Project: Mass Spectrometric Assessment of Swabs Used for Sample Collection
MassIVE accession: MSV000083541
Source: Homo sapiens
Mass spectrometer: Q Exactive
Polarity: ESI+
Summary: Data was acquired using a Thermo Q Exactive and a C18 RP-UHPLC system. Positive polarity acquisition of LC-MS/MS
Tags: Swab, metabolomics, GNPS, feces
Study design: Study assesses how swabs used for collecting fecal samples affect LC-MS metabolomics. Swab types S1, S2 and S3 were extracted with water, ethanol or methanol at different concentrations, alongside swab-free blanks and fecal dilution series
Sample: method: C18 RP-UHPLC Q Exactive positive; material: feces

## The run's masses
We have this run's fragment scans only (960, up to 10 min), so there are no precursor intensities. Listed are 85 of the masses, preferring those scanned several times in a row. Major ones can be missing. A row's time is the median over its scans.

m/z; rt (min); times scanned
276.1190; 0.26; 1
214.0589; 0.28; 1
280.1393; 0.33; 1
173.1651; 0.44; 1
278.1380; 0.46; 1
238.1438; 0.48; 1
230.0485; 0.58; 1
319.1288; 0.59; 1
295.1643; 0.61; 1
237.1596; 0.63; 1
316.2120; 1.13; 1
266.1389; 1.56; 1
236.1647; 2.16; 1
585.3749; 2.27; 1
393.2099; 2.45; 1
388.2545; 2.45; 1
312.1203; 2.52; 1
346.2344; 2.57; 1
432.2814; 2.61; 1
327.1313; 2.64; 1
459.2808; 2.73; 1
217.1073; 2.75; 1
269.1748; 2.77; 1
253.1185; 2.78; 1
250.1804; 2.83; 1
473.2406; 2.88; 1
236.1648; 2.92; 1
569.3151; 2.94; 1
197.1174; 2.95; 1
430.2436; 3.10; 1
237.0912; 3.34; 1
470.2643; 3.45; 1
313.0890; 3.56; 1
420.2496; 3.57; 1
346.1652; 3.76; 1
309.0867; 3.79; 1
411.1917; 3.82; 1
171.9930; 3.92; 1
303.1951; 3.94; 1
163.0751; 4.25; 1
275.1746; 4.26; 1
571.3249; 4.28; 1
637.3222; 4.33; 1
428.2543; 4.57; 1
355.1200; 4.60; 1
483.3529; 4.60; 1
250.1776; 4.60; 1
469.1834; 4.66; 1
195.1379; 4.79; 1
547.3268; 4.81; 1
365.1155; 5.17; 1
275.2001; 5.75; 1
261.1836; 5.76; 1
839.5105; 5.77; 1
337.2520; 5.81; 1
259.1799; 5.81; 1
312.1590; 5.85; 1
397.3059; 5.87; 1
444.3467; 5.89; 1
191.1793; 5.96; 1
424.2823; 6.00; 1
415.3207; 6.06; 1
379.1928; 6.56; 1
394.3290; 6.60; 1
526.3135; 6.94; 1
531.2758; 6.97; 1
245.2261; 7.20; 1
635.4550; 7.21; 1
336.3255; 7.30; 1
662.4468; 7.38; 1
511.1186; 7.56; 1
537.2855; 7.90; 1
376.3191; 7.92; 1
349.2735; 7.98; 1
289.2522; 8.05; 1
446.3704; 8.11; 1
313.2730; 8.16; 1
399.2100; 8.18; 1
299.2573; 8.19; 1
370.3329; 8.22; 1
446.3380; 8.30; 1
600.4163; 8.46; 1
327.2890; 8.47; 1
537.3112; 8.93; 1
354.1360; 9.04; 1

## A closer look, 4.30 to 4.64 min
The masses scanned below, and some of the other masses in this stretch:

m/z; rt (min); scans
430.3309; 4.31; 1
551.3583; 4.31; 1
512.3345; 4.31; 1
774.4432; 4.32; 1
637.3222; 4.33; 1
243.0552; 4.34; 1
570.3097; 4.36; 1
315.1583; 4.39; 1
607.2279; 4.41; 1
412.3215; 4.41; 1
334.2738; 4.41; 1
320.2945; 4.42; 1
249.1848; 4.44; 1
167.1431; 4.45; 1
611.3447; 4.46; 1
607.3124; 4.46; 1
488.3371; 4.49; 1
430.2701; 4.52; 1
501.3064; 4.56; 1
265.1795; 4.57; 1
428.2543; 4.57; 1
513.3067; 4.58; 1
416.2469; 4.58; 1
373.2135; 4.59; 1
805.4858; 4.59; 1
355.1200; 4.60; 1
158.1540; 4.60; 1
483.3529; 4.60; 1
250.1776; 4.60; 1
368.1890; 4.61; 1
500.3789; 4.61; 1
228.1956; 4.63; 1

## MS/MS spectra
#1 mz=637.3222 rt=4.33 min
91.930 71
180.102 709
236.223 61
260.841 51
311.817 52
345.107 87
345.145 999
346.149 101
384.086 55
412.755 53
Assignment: Ion formula probably C34H45N4O8+.

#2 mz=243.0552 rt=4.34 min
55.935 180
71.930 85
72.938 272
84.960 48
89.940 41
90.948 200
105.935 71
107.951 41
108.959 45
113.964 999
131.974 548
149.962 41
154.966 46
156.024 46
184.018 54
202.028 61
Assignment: Reads as iron adduct ion (FeC9H17NO3+).

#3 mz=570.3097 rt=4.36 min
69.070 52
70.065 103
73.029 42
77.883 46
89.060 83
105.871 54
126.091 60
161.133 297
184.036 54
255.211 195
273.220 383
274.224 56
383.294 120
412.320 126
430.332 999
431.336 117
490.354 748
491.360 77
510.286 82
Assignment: Neutral losses: SO3 to 490.354. Ion C29H48NO8S+, likely [M+H]+ of C29H47NO8S; structure open. Likely class: Steroids and steroid derivatives.

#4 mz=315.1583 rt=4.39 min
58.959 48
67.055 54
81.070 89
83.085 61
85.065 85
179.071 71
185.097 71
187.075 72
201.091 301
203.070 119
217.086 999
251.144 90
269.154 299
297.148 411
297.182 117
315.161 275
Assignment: The ion is C19H23O4+.

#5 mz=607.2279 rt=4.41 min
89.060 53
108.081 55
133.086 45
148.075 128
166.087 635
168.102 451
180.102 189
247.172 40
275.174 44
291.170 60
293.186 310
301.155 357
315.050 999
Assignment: By mass alone: 108.081 C7H10N+, 89.060 C4H9O2+. Ranked ion formulas (unconfirmed): C32H35N2O10+ 0.08. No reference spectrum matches.

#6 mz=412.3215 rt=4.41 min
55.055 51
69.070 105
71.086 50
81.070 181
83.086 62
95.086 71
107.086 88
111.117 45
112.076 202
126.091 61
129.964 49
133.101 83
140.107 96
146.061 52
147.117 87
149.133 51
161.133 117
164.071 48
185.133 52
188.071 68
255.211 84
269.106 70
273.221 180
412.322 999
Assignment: Ion formula probably C27H42NO2+.

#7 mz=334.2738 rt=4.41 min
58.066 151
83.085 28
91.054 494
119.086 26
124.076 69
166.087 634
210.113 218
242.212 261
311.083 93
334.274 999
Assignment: Ion C21H36NO2+, likely [M]+ of C21H36NO2; structure open. Likely class: Benzene and substituted derivatives.
Structure candidates for C21H36NO2 [M]+, most likely first: C[N+](C)(CCCCCCCCCCCC(=O)O)Cc1ccccc1 (in silico) 18%; other 82%

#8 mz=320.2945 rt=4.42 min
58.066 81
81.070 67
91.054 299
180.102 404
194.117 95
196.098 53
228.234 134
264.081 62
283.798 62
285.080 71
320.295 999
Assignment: The ion is C21H38NO+.

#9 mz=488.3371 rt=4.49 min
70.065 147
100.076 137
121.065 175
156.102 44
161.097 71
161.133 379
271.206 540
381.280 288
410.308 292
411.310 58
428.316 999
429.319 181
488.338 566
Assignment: Ion C29H46NO5+, likely [M+H]+ of C29H45NO5; structure open. Likely class: Steroids and steroid derivatives.

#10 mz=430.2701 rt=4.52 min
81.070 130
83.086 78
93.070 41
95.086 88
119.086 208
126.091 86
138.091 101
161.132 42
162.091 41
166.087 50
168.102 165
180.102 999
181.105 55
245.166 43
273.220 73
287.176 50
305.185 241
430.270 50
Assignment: The ion is C24H36N3O4+.

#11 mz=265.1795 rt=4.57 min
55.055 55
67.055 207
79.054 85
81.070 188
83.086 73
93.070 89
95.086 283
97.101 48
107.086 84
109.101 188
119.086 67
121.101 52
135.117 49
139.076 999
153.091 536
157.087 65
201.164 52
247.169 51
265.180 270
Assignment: The ion is C16H25O3+.

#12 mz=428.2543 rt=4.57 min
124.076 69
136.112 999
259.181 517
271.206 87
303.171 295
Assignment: By mass alone: 136.112 C9H14N+. Ranked ion formulas (unconfirmed): C24H34N3O4+ 0.35. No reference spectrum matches.

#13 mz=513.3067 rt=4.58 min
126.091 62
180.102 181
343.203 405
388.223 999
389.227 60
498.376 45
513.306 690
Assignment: Ion C28H41N4O5+, likely [M+H]+ of C28H40N4O5; structure open.

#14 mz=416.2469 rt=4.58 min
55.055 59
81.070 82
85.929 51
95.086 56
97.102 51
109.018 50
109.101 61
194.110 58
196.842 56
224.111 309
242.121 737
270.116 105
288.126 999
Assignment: Ion formula probably C21H38NO5S+. This spectrum alone may not be enough to confirm it.

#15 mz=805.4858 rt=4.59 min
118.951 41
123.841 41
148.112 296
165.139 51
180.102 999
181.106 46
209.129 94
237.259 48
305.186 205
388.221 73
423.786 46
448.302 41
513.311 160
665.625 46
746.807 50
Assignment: By mass alone: 165.139 C10H17N2+, 148.112 C10H14N+. No confident formula. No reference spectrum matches.

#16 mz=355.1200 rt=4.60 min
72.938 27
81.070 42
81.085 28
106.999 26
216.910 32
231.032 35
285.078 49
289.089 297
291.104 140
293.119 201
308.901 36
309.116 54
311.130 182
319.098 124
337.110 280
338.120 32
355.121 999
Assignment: Neutral losses: H2O to 337.110, CO2 to 311.130, CH2O2 to 309.116, CH2O2 + H2O to 291.104. By mass alone: 81.070 C6H9+. Ranked ion formulas (unconfirmed): C17H23O6S+ 0.20. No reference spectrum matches.

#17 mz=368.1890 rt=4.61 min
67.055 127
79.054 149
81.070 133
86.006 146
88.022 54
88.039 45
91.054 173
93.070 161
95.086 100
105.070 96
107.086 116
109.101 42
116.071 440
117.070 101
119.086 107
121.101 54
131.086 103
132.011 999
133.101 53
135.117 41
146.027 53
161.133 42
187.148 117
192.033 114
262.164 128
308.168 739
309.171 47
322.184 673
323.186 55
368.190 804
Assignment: Ion C19H30NO4S+, likely [M+H]+ of C19H29NO4S; structure open.

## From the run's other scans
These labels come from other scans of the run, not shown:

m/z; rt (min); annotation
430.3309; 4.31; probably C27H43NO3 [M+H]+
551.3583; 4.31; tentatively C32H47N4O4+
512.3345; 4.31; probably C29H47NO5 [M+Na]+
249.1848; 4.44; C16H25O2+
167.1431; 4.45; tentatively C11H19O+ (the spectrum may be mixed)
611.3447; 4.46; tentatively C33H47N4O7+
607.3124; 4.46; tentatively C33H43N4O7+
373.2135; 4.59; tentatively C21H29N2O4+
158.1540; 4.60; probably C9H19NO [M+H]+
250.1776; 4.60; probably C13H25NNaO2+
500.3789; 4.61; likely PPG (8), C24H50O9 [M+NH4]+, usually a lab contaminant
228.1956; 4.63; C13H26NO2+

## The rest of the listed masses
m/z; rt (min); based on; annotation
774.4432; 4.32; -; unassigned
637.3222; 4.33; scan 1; tentatively C34H45N4O8+
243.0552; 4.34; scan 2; probably an iron adduct ion
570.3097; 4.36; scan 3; probably C29H47NO8S [M+H]+
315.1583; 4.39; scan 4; C19H23O4+
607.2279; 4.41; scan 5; unassigned
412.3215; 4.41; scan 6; tentatively C27H42NO2+
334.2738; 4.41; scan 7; probably C21H36NO2 [M]+
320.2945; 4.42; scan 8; probably C21H38NO+
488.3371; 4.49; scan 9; probably C29H45NO5 [M+H]+
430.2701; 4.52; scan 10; C24H36N3O4+
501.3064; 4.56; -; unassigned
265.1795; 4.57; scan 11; C16H25O3+
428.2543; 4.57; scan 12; unassigned
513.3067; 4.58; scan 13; probably C28H40N4O5 [M+H]+
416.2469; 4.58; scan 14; tentatively C21H38NO5S+
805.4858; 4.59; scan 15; unassigned
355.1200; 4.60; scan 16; unassigned
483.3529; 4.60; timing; probably [M+H]+ of the molecule that gives 500.3789 (likely PPG (8)), usually a lab contaminant
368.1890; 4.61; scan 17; probably C19H29NO4S [M+H]+

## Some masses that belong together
- At 4.61 min, 2 masses probably come from one molecule, likely PPG (8) (C24H50O9), usually a lab contaminant: 500.3789 [M+NH4]+ and 483.3529 [M+H]+.